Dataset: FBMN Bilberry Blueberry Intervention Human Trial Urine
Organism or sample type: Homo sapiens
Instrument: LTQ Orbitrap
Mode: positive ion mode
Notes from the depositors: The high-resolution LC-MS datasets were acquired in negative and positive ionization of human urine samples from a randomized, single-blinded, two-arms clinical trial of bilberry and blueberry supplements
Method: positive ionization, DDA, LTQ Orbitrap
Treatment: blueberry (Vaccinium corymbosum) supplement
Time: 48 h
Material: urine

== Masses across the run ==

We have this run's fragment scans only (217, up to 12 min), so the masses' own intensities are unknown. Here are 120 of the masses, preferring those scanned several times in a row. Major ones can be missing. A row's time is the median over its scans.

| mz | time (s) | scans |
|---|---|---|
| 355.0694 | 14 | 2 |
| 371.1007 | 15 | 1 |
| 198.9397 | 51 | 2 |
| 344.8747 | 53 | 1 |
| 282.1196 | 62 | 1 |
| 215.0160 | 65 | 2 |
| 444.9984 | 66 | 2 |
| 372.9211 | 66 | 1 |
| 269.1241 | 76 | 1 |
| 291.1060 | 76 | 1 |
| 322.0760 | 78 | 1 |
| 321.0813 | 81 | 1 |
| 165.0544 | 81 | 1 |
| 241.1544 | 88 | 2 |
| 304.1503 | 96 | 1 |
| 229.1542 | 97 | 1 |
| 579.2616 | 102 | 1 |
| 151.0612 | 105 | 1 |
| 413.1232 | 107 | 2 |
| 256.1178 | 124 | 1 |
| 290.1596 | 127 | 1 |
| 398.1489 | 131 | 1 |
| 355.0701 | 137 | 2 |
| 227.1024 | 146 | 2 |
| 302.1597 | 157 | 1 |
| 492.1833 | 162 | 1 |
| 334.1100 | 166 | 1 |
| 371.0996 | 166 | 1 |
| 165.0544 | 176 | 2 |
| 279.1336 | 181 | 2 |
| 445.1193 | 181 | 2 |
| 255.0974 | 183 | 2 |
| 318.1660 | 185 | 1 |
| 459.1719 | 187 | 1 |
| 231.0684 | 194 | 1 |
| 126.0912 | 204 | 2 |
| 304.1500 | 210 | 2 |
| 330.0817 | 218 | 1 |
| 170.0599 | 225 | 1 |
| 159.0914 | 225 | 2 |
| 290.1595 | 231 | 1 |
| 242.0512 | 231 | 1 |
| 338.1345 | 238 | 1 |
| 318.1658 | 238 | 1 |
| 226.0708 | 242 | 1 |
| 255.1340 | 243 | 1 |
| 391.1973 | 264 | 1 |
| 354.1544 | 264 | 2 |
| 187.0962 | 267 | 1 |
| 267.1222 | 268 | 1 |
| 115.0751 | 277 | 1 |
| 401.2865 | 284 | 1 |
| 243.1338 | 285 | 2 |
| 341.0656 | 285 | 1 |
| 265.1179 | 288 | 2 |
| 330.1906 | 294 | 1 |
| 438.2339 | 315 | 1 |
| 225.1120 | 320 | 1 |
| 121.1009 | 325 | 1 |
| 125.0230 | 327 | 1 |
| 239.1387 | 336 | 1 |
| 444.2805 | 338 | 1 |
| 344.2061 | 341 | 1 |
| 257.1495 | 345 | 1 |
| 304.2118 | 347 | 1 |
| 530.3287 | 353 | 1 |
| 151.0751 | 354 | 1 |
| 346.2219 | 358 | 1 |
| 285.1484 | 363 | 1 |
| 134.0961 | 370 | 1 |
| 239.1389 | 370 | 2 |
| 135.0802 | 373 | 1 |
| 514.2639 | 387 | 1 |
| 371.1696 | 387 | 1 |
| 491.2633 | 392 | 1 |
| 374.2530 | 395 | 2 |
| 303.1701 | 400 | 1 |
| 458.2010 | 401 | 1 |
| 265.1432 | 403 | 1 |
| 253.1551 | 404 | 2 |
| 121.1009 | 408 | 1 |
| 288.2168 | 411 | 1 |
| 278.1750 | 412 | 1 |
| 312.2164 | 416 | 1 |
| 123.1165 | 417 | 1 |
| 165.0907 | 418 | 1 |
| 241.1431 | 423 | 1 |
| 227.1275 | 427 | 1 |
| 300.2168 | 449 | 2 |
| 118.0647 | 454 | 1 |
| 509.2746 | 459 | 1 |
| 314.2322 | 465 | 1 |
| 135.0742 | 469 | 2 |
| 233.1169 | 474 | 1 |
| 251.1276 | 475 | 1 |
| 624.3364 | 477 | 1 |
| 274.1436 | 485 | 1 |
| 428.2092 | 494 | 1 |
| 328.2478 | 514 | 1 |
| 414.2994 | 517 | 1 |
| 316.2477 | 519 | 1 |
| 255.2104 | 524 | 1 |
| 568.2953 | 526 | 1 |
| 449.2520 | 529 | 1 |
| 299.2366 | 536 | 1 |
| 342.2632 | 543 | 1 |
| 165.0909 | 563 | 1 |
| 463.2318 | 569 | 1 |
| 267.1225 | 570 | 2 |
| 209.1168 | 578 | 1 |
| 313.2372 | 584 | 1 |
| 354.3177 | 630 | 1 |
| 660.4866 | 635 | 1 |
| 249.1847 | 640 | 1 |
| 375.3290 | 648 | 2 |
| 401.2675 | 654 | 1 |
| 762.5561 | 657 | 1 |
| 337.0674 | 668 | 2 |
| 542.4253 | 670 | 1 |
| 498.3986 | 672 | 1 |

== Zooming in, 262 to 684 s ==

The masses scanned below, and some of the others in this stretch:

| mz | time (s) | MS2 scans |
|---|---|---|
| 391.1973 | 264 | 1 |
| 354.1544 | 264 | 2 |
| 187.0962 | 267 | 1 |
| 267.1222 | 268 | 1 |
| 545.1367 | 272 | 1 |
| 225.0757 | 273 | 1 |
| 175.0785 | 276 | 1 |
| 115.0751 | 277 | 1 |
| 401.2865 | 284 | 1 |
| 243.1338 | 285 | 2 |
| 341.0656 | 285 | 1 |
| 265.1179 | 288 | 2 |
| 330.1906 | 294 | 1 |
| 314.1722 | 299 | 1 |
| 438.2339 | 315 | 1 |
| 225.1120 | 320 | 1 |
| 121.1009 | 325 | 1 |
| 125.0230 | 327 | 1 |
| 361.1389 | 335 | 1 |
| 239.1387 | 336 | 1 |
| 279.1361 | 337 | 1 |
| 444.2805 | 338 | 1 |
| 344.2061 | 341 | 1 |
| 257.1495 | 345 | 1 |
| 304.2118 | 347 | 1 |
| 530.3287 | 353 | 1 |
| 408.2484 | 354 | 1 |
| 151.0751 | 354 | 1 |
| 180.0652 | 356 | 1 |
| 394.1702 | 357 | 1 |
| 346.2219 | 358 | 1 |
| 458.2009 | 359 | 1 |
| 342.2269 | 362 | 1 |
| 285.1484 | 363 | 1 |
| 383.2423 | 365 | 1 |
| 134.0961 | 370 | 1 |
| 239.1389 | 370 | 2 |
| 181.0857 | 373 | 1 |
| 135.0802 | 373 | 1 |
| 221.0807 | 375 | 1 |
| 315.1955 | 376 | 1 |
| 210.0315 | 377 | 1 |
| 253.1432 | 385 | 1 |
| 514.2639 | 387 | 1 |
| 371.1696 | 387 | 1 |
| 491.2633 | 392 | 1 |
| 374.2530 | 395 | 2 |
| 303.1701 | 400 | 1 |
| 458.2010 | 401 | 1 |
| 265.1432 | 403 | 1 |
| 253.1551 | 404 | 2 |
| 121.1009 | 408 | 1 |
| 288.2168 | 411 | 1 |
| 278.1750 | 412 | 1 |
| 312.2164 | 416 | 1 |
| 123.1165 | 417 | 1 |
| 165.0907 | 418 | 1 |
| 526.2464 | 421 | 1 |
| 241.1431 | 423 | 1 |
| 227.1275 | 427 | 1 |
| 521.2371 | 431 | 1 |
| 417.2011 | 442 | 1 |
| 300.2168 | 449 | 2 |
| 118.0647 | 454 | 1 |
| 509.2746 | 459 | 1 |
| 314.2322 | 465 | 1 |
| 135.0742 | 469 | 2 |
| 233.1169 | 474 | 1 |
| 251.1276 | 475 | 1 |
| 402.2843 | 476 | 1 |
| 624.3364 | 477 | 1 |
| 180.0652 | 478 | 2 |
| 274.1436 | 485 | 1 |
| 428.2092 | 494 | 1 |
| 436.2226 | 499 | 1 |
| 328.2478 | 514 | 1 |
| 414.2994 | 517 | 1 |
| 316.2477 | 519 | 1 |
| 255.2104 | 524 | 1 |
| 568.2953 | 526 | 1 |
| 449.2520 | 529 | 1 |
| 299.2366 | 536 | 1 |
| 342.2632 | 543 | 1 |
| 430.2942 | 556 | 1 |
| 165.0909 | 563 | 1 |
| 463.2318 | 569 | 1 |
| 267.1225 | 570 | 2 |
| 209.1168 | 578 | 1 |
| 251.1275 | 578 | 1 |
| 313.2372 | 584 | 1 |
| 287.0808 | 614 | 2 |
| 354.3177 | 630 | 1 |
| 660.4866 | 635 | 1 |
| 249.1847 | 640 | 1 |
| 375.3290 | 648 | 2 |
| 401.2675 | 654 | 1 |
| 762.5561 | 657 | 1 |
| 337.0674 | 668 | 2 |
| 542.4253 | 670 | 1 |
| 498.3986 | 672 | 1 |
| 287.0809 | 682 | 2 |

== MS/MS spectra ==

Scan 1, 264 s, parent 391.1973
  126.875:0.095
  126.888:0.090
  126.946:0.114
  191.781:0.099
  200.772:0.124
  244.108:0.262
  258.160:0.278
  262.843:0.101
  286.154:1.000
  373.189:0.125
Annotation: Ion formula probably C19H27N4O5+.
Chance of each structure for C19H26N4O5 [M+H]+: 0.09 CC(C)C(NC(=O)C(N)Cc1c[nH]c2ccccc12)C(=O)NC(CO)C(=O)O; 0.04 CC(C)C(N)C(=O)NC(Cc1c[nH]c2ccccc12)C(=O)NC(CO)C(=O)O; 0.87 none of these
Annotated peaks: 244.108 = C13H14N3O2+; 258.160 = C15H20N3O+; 286.154 = C16H20N3O2+

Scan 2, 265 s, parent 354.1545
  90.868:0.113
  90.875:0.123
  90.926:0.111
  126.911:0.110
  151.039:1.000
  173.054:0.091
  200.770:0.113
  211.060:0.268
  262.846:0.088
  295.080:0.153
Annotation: Ion formula probably C17H24NO7+.
Annotated peaks: 151.039 = C8H7O3+; 211.060 = C10H11O5+; 295.080 = C14H15O7+

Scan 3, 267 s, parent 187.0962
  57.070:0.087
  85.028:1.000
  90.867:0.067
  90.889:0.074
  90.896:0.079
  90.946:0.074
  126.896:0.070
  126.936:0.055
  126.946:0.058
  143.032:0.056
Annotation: Likely formula C9H14O4 ([M+H]+, ion C9H15O4+).
Annotated peaks: 57.070 = C4H9+; 85.028 = C4H5O2+

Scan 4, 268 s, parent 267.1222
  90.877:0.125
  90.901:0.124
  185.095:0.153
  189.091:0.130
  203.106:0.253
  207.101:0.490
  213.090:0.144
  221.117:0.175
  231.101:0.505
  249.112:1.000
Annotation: Likely formula C14H18O5 ([M+H]+, ion C14H19O5+).
Annotated peaks: 185.095 = C13H13O+; 189.091 = C12H13O2+; 203.106 = C13H15O2+; 207.101 = C12H15O3+; 213.090 = C14H13O2+; 221.117 = C13H17O3+; 231.101 = C14H15O3+; 249.112 = C14H17O4+

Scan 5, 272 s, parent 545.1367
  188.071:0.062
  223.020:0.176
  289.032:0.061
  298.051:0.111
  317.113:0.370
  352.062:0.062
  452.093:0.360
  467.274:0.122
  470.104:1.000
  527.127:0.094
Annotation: Likely formula C21H28N4O9S2 ([M+H]+, ion C21H29N4O9S2+).
Chance of each structure for C21H28N4O9S2 [M+H]+: 0.17 NC(CSSCC(NC(=O)CCC(NC(=O)Cc1ccccc1)C(=O)O)C(=O)NCC(=O)O)C(=O)O (in silico); 0.83 none of these
Annotated peaks: 188.071 = C11H10NO2+; 298.051 = C8H16N3O5S2+; 352.062 = C11H18N3O6S2+; 452.093 = C19H22N3O6S2+; 470.104 = C19H24N3O7S2+; 527.127 = C21H27N4O8S2+

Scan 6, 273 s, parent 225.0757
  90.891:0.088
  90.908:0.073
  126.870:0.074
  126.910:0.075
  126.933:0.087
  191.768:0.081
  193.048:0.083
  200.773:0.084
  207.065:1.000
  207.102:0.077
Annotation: Ion formula C11H13O5+; adduct and structure open.
Annotated peaks: 207.065 = C11H11O4+

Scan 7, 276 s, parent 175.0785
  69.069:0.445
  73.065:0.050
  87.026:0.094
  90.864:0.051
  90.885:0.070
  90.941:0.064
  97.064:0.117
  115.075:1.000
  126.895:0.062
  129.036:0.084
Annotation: Ion formula C8H15O2S+; adduct and structure open.
Annotated peaks: 69.069 = C5H9+; 73.065 = C4H9O+; 87.026 = C4H7S+; 97.064 = C6H9O+; 115.075 = C6H11O2+; 129.036 = C6H9OS+

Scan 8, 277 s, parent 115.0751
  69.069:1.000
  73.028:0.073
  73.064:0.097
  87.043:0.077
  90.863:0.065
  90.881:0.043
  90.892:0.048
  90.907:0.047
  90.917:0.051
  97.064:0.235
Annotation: Ion formula C6H11O2+; adduct and structure open. Possibly formed in the source.
Annotated peaks: 69.069 = C5H9+; 73.028 = C3H5O2+; 73.064 = C4H9O+; 87.043 = C4H7O2+; 97.064 = C6H9O+

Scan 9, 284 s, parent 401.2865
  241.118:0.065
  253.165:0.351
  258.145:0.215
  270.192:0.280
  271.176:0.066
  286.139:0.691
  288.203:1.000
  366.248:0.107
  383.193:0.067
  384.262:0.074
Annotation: Ion formula probably C18H37N6O4+.
Chance of each structure for C18H36N6O4 [M+H]+: 0.10 Ile-Arg-Leu, CCC(C)C(N)C(=O)NC(CCCN=C(N)N)C(=O)NC(CC(C)C)C(=O)O; 0.09 Ile-Arg-Ile, CCC(C)C(N)C(=O)NC(CCCN=C(N)N)C(=O)NC(C(=O)O)C(C)CC; 0.09 Leu-Arg-Ile, CCC(C)C(NC(=O)C(CCCN=C(N)N)NC(=O)C(N)CC(C)C)C(=O)O; 0.06 Leu-Arg-Leu, CC(C)CC(N)C(=O)NC(CCCN=C(N)N)C(=O)NC(CC(C)C)C(=O)O; 0.03 Arg-Leu-Ile, CCC(C)C(NC(=O)C(CC(C)C)NC(=O)C(N)CCCN=C(N)N)C(=O)O; 0.63 none of these
Annotated peaks: 241.118 = C11H17N2O4+; 253.165 = C12H21N4O2+; 258.145 = C11H20N3O4+; 270.192 = C12H24N5O2+; 271.176 = C12H23N4O3+; 288.203 = C12H26N5O3+; 366.248 = C18H32N5O3+

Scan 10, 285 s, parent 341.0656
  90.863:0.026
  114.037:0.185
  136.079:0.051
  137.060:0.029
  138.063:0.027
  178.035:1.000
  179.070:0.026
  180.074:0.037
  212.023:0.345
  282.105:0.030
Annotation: Likely formula C11H20N2O4S3 ([M+H]+, ion C11H21N2O4S3+).
Chance of each structure for C11H20N2O4S3 [M+H]+: 0.50 Thujan-3-ol, CC(=O)NC(CSC(S)=NCCCC[S+](C)[O-])C(=O)O; 0.50 none of these
Annotated peaks: 114.037 = C5H8NS+; 136.079 = C5H14NOS+; 178.035 = C6H12NOS2+; 212.023 = C6H14NOS3+

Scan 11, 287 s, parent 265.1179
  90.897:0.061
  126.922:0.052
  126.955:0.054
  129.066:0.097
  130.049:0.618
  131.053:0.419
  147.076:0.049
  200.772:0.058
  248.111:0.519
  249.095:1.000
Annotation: Ion formula probably C13H17N2O4+. Much of the strong signal is not assigned to this ion.

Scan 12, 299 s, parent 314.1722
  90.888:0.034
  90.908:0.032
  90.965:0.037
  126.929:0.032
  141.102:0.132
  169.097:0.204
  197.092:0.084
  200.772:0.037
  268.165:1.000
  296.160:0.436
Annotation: Likely formula C14H23N3O5 ([M+H]+, ion C14H24N3O5+). Likely class: Carboxylic acids and derivatives.
Chance of each structure for C14H23N3O5 [M+H]+: 0.13 CCC1(CC)NC(=O)N(CC(=O)NC(C(=O)O)C(C)C)C1=O; 0.87 none of these
Annotated peaks: 141.102 = C7H13N2O+; 169.097 = C8H13N2O2+; 197.092 = C9H13N2O3+; 268.165 = C13H22N3O3+; 296.160 = C14H22N3O4+

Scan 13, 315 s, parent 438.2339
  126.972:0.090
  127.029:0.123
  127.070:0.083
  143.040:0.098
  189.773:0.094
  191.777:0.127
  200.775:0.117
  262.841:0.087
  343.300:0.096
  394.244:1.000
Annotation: Precursor loses CO2 to 394.244.

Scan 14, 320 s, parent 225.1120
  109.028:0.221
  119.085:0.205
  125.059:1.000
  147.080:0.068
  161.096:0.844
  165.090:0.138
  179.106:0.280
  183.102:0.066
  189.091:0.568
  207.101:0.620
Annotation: Likely formula C12H16O4 ([M+H]+, ion C12H17O4+).
Annotated peaks: 109.028 = C6H5O2+; 119.085 = C9H11+; 125.059 = C7H9O2+; 147.080 = C10H11O+; 161.096 = C11H13O+; 165.090 = C10H13O2+; 179.106 = C11H15O2+; 183.102 = C10H15O3+; 189.091 = C12H13O2+; 207.101 = C12H15O3+

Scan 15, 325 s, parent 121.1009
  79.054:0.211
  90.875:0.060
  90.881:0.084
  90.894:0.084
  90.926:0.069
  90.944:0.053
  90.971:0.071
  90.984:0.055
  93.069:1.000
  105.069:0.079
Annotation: Ion formula probably C9H13+. Possibly formed in the source.
Annotated peaks: 79.054 = C6H7+; 93.069 = C7H9+; 105.069 = C8H9+

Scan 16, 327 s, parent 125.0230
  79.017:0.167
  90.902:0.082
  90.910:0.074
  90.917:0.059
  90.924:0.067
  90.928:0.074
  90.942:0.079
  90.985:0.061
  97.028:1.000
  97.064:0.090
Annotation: Likely formula C6H4O3 ([M+H]+, ion C6H5O3+).
Annotated peaks: 79.017 = C5H3O+; 97.028 = C5H5O2+

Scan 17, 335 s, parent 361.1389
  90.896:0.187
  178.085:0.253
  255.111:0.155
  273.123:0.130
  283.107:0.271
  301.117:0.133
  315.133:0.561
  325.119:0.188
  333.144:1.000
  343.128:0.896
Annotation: Likely formula C18H20N2O6 ([M+H]+, ion C18H21N2O6+).
Annotated peaks: 178.085 = C10H12NO2+; 273.123 = C15H17N2O3+; 283.107 = C16H15N2O3+; 301.117 = C16H17N2O4+; 315.133 = C17H19N2O4+; 333.144 = C17H21N2O5+; 343.128 = C18H19N2O5+

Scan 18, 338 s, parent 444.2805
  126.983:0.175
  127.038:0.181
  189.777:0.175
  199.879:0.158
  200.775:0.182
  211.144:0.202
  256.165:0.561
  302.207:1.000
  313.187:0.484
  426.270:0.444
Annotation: Ion formula probably C20H38N5O6+. This scan alone may not settle the call.
Annotated peaks: 127.038 = C6H7O3+; 211.144 = C11H19N2O2+; 256.165 = C12H22N3O3+; 302.207 = C14H28N3O4+; 313.187 = C14H25N4O4+; 426.270 = C20H36N5O5+

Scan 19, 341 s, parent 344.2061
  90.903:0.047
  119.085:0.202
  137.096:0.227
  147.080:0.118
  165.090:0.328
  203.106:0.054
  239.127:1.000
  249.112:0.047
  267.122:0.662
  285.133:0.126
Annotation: Ion formula C17H30NO6+; adduct and structure open.
Annotated peaks: 119.085 = C9H11+; 137.096 = C9H13O+; 147.080 = C10H11O+; 165.090 = C10H13O2+; 239.127 = C13H19O4+; 249.112 = C14H17O4+; 267.122 = C14H19O5+; 285.133 = C14H21O6+

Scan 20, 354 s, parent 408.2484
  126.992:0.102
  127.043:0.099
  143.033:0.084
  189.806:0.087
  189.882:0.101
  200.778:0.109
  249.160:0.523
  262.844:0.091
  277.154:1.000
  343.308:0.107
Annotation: Likely formula C21H33N3O5 ([M+H]+, ion C21H34N3O5+).
Chance of each structure for C21H33N3O5 [M+H]+: 0.17 Neurotensin 11-13, CCC(C)C(NC(=O)C(N)Cc1ccc(O)cc1)C(=O)NC(CC(C)C)C(=O)O; 0.08 Tyr-Leu-Leu, CC(C)CC(NC(=O)C(CC(C)C)NC(=O)C(N)Cc1ccc(O)cc1)C(=O)O; 0.07 CCC(C)C(NC(=O)C(NC(=O)C(O)C(N)Cc1ccccc1)C(C)C)C(=O)O; 0.05 Leu-Tyr-Leu, CC(C)CC(N)C(=O)NC(Cc1ccc(O)cc1)C(=O)NC(CC(C)C)C(=O)O; 0.04 Tyr-Leu-Ile, CCC(C)C(NC(=O)C(CC(C)C)NC(=O)C(N)Cc1ccc(O)cc1)C(=O)O; 0.59 none of these
Annotated peaks: 249.160 = C14H21N2O2+; 277.154 = C15H21N2O3+

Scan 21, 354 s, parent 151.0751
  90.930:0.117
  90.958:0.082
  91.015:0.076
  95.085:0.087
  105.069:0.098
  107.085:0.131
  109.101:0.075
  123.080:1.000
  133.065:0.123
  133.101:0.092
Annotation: Ion formula C9H11O2+; adduct and structure open. This scan alone may not settle the call.
Annotated peaks: 95.085 = C7H11+; 105.069 = C8H9+; 107.085 = C8H11+; 123.080 = C8H11O+; 133.065 = C9H9O+

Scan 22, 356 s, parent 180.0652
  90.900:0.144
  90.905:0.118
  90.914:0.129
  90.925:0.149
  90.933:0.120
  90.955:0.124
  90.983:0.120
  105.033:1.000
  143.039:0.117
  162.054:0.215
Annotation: [M+H]+ of C9H9NO3; best candidate, uncertain: Hippuric acid, O=C(O)CNC(=O)c1ccccc1. Much of the strong signal is not assigned to this ion.

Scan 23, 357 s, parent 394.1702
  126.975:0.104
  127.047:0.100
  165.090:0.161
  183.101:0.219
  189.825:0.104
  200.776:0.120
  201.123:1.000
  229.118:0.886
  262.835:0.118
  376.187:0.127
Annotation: Ion formula C16H28NO10+; adduct and structure open. This scan alone may not settle the call. Much of the strong signal is not assigned to this ion.

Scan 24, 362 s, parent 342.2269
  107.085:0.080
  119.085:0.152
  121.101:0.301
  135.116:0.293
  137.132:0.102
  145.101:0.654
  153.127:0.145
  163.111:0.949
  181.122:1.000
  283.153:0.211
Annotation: Ion formula C18H32NO5+; adduct and structure open.
Annotated peaks: 107.085 = C8H11+; 119.085 = C9H11+; 121.101 = C9H13+; 135.116 = C10H15+; 137.132 = C10H17+; 145.101 = C11H13+; 153.127 = C10H17O+; 163.111 = C11H15O+; 181.122 = C11H17O2+; 283.153 = C15H23O5+

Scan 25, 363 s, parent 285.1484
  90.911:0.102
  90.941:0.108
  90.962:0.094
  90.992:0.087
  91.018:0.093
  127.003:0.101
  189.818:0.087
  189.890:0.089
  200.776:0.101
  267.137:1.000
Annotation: Ion formula probably C18H21O3+.
Annotated peaks: 267.137 = C18H19O2+

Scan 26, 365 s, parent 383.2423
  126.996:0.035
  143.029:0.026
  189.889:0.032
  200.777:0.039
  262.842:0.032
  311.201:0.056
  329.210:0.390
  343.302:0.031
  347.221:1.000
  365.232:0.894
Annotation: Likely formula C21H34O6 ([M+H]+, ion C21H35O6+).
Annotated peaks: 311.201 = C21H27O2+; 329.210 = C21H29O3+; 347.221 = C21H31O4+; 365.232 = C21H33O5+

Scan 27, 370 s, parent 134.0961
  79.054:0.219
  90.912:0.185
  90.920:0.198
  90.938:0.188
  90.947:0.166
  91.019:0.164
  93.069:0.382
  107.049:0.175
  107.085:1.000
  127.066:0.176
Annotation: Ion formula C9H12N+; adduct and structure open. Much of the strong signal is not assigned to this ion.

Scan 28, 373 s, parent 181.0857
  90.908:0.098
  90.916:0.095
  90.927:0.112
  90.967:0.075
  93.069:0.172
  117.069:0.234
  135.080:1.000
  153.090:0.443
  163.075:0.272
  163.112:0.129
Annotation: Ion formula C10H13O3+; adduct and structure open. This scan alone may not settle the call.
Annotated peaks: 93.069 = C7H9+; 117.069 = C9H9+; 135.080 = C9H11O+; 153.090 = C9H13O2+; 163.075 = C10H11O2+

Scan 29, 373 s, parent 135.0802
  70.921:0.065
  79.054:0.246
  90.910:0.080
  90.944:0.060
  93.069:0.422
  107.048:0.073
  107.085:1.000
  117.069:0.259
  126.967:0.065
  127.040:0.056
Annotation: Ion formula C9H11O+; adduct and structure open.
Chance of each structure for C9H10O [M+H]+: 0.10 Indanol, OC1CCc2ccccc21; 0.07 2-Phenylpropanal, CC(C=O)c1ccccc1; 0.03 bicyclo[4.2.1]nona-2,4-dien-9-one, O=C1C2C=CC=CC1CC2; 0.80 none of these
Annotated peaks: 79.054 = C6H7+; 93.069 = C7H9+; 107.048 = C7H7O+; 107.085 = C8H11+; 117.069 = C9H9+

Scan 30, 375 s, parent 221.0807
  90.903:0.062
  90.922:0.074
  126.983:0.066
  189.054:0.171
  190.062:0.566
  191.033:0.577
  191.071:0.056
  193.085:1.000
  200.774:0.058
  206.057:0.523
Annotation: [M+H-H2O]+ of C12H14O5; best candidate, uncertain: 3,4,5-Trimethoxycinnamic acid, COc1cc(C=CC(=O)O)cc(OC)c1OC.
Chance of each structure for C12H14O5 [M+H-H2O]+: 0.61 3,4,5-Trimethoxycinnamic acid, COc1cc(C=CC(=O)O)cc(OC)c1OC; 0.04 (4,5,6-trimethoxy-1-benzofuran-2-yl)methanol, COc1cc2oc(CO)cc2c(OC)c1OC; 0.03 3-(2,3,6-trimethoxyphenyl)prop-2-enoic acid, COc1ccc(OC)c(OC)c1C=CC(=O)O; 0.32 none of these
Annotated peaks: 189.054 = C11H9O3+; 190.062 = C11H10O3+•; 191.033 = C10H7O4+; 191.071 = C11H11O3+; 193.085 = C11H13O3+; 206.057 = C11H10O4+•

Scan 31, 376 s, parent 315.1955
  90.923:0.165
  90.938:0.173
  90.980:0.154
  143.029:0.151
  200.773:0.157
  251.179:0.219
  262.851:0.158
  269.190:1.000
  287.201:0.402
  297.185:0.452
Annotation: Ion formula C20H27O3+; adduct and structure open. Much of the strong signal is not assigned to this ion.

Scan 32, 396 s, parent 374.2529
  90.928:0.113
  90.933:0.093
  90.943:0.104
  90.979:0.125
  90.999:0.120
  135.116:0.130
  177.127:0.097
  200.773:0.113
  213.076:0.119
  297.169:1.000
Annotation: Ion formula probably C19H36NO6+.
Annotated peaks: 135.116 = C10H15+; 177.127 = C12H17O+; 297.169 = C16H25O5+

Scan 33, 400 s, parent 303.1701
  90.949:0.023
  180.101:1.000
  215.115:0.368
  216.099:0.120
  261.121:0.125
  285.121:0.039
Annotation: Likely formula C17H22N2O3 ([M+H]+, ion C17H23N2O3+).
Annotated peaks: 180.101 = C10H14NO2+

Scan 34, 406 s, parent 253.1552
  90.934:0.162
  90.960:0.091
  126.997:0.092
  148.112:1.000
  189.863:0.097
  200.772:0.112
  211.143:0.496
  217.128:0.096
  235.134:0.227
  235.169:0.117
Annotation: Ion formula probably C13H21N2O3+. Likely class: Carboxylic acids and derivatives. This scan alone may not settle the call.
Annotated peaks: 148.112 = C10H14N+; 211.143 = C11H19N2O2+

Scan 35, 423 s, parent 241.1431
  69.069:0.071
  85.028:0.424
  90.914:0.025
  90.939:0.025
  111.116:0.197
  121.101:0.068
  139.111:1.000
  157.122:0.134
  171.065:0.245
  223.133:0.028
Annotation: Ion formula C13H21O4+; adduct and structure open.
Annotated peaks: 69.069 = C5H9+; 85.028 = C4H5O2+; 111.116 = C8H15+; 121.101 = C9H13+; 139.111 = C9H15O+; 157.122 = C9H17O2+; 171.065 = C8H11O4+

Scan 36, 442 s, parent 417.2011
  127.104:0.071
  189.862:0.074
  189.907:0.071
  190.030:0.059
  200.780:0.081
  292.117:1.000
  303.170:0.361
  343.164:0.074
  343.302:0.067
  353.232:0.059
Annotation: Ion formula probably C22H29N2O6+.
Annotated peaks: 292.117 = C15H18NO5+; 303.170 = C17H23N2O3+; 343.164 = C19H23N2O4+

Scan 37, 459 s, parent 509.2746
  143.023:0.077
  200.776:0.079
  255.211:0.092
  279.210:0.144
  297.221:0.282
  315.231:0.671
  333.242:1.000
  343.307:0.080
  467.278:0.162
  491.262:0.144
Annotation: Ion formula C27H41O9+; adduct and structure open.
Annotated peaks: 255.211 = C19H27+; 279.210 = C21H27+; 297.221 = C21H29O+; 315.231 = C21H31O2+; 333.242 = C21H33O3+; 491.262 = C27H39O8+

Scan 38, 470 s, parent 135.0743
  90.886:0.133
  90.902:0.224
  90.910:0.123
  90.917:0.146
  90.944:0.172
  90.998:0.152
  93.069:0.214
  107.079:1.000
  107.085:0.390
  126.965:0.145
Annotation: Precursor loses CO to 107.079.

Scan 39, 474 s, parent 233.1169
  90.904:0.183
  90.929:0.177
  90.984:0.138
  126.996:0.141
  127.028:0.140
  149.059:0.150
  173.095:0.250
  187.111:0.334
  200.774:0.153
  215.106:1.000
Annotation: Ion formula C14H17O3+; adduct and structure open.
Chance of each structure: 0.25 fraxinellone, CC1=C2C(=O)OC(c3ccoc3)C2(C)CCC1 as [M+H]+; 0.04 illioliganone A, C=CCC1=CC2(O)CC(O)C(C)(C)C(C1=O)C2=O as [M+H-H2O]+; 0.71 none of these
Annotated peaks: 149.059 = C9H9O2+; 173.095 = C12H13O+; 187.111 = C13H15O+; 215.106 = C14H15O2+

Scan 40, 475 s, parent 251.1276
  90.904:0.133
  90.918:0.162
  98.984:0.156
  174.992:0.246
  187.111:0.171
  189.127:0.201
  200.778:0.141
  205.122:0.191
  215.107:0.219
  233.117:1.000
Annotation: Ion formula C14H19O4+; adduct and structure open.
Annotated peaks: 187.111 = C13H15O+; 189.127 = C13H17O+; 205.122 = C13H17O2+; 215.107 = C14H15O2+; 233.117 = C14H17O3+

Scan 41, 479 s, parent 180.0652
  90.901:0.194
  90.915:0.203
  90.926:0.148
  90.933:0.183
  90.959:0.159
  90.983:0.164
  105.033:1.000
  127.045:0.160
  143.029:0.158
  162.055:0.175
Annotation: Ion formula C9H10NO3+; adduct and structure open. This scan alone may not settle the call. Much of the strong signal is not assigned to this ion.

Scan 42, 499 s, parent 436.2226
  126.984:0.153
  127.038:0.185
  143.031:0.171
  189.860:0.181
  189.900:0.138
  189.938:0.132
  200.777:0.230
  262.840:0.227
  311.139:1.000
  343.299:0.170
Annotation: Ion formula probably C25H30N3O4+. Much of the strong signal is not assigned to this ion.

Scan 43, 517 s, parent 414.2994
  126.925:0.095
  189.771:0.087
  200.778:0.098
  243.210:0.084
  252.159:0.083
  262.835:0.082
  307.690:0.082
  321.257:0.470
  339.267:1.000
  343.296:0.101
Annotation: Ion formula C26H40NO3+; adduct and structure open.
Annotated peaks: 243.210 = C18H27+; 252.159 = C14H22NO3+; 321.257 = C24H33+; 339.267 = C24H35O+

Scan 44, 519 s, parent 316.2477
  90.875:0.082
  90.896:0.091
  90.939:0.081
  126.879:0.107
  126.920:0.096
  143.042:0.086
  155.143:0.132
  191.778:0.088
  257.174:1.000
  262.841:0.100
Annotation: Ion formula C17H34NO4+; adduct and structure open.
Annotated peaks: 155.143 = C10H19O+; 257.174 = C14H25O4+

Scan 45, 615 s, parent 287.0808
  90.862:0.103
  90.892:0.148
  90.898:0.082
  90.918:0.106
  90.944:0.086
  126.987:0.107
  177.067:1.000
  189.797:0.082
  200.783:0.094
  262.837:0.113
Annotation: Ion formula probably C9H21O6P2+. This scan alone may not settle the call.
Chance of each structure for C9H20O6P2 [M+H]+: 0.34 CCC1(COP(C)(=O)OC)COP(C)(=O)OC1; 0.66 none of these
Annotated peaks: 177.067 = C7H14O3P+

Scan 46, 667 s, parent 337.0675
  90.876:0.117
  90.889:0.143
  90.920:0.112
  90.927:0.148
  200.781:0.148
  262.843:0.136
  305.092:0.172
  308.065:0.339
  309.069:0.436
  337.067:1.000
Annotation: Ion formula probably C17H14NaO6+.

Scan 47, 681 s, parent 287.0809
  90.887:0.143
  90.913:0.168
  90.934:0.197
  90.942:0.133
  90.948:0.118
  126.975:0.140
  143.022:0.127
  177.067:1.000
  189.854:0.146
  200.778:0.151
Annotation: Ion formula probably C9H21O6P2+. This scan alone may not settle the call. Much of the strong signal is not assigned to this ion.

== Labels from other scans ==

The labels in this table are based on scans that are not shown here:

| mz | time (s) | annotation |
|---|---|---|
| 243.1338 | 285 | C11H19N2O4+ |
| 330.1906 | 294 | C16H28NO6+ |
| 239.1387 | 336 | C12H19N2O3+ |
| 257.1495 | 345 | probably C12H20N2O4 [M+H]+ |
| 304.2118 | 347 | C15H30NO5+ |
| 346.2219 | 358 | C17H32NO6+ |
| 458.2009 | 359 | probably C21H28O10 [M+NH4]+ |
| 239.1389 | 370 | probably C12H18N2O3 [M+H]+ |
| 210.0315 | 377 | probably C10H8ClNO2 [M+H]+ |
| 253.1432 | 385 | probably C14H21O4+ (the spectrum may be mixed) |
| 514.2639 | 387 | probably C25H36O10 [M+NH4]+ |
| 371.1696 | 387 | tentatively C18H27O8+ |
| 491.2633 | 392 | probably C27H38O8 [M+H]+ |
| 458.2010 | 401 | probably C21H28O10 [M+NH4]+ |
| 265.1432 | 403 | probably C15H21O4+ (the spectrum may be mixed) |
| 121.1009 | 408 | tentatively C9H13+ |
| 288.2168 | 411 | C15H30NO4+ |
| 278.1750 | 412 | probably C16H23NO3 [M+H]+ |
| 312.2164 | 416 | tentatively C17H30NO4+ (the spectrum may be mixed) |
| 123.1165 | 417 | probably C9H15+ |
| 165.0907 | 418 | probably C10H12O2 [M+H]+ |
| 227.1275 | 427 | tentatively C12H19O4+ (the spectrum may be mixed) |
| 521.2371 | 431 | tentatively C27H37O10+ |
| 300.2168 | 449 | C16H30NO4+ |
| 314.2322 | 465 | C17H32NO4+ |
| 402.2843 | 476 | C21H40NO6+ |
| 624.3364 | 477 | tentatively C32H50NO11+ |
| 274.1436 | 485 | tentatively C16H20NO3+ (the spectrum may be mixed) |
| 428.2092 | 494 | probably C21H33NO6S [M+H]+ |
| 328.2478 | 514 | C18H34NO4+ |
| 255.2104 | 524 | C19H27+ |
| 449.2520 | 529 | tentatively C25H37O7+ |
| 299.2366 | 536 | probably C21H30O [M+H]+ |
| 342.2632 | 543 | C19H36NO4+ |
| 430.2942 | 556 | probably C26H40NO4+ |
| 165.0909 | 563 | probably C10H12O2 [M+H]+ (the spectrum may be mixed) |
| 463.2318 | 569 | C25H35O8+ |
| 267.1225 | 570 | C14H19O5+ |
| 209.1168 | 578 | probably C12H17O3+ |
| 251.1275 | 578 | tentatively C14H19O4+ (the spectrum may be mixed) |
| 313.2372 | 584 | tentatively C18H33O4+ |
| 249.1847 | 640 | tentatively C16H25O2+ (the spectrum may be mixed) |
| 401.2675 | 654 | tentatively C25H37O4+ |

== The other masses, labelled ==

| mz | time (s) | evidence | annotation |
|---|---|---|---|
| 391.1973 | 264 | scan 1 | tentatively C19H27N4O5+ |
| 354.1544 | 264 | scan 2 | tentatively C17H24NO7+ |
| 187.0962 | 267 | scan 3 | probably C9H14O4 [M+H]+ |
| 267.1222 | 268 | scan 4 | probably C14H18O5 [M+H]+ |
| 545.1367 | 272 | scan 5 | probably C21H28N4O9S2 [M+H]+ |
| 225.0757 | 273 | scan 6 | C11H13O5+ |
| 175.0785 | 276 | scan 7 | C8H15O2S+ |
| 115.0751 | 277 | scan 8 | probably C6H11O2+ |
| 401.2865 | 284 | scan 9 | tentatively C18H37N6O4+ |
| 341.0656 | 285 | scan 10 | probably C11H20N2O4S3 [M+H]+ |
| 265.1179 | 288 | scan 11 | tentatively C13H17N2O4+ (the spectrum may be mixed) |
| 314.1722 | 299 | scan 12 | probably C14H23N3O5 [M+H]+ |
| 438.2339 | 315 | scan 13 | unassigned |
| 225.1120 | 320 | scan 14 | probably C12H16O4 [M+H]+ |
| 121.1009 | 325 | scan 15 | tentatively C9H13+ |
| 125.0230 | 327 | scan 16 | probably C6H4O3 [M+H]+ |
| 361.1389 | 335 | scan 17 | probably C18H20N2O6 [M+H]+ |
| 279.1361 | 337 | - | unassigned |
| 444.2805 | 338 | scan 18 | tentatively C20H38N5O6+ |
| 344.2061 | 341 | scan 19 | C17H30NO6+ |
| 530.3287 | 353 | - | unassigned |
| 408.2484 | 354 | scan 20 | probably C21H33N3O5 [M+H]+ |
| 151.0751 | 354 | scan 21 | probably C9H11O2+ |
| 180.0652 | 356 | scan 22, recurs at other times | tentatively Hippuric acid, C9H9NO3 [M+H]+ (the spectrum may be mixed) (perhaps background, or a peak's tail) |
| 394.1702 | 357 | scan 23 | probably C16H28NO10+ (the spectrum may be mixed) |
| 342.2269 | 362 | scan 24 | C18H32NO5+ |
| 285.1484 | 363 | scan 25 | tentatively C18H21O3+ |
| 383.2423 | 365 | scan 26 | probably C21H34O6 [M+H]+ |
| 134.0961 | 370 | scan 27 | probably C9H12N+ (the spectrum may be mixed) |
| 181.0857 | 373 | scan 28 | probably C10H13O3+ |
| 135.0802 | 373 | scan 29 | C9H11O+ |
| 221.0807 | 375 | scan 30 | tentatively 3,4,5-Trimethoxycinnamic acid, C12H14O5 [M+H-H2O]+ |
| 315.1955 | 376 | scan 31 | probably C20H27O3+ (the spectrum may be mixed) |
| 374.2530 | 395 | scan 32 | tentatively C19H36NO6+ |
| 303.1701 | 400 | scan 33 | probably C17H22N2O3 [M+H]+ |
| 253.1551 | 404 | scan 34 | tentatively C13H21N2O3+ |
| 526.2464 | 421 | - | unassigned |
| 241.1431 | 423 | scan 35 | C13H21O4+ |
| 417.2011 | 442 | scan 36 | tentatively C22H29N2O6+ |
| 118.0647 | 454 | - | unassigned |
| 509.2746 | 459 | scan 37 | C27H41O9+ |
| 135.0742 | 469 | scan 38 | unassigned |
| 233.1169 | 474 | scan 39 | C14H17O3+ |
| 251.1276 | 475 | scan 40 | C14H19O4+ |
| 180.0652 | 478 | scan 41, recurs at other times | probably C9H10NO3+ (the spectrum may be mixed) (perhaps background, or a peak's tail) |
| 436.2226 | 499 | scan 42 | tentatively C25H30N3O4+ (the spectrum may be mixed) |
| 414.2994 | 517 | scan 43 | C26H40NO3+ |
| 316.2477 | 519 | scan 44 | C17H34NO4+ |
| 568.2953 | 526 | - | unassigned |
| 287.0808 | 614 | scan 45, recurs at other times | tentatively C9H21O6P2+ (perhaps background, or a peak's tail) |
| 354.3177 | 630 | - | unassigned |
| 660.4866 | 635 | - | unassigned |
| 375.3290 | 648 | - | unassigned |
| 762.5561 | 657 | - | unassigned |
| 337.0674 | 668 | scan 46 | tentatively C17H14NaO6+ |
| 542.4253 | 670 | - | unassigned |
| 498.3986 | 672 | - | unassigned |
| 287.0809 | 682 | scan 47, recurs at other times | tentatively C9H21O6P2+ (the spectrum may be mixed) (perhaps background, or a peak's tail) |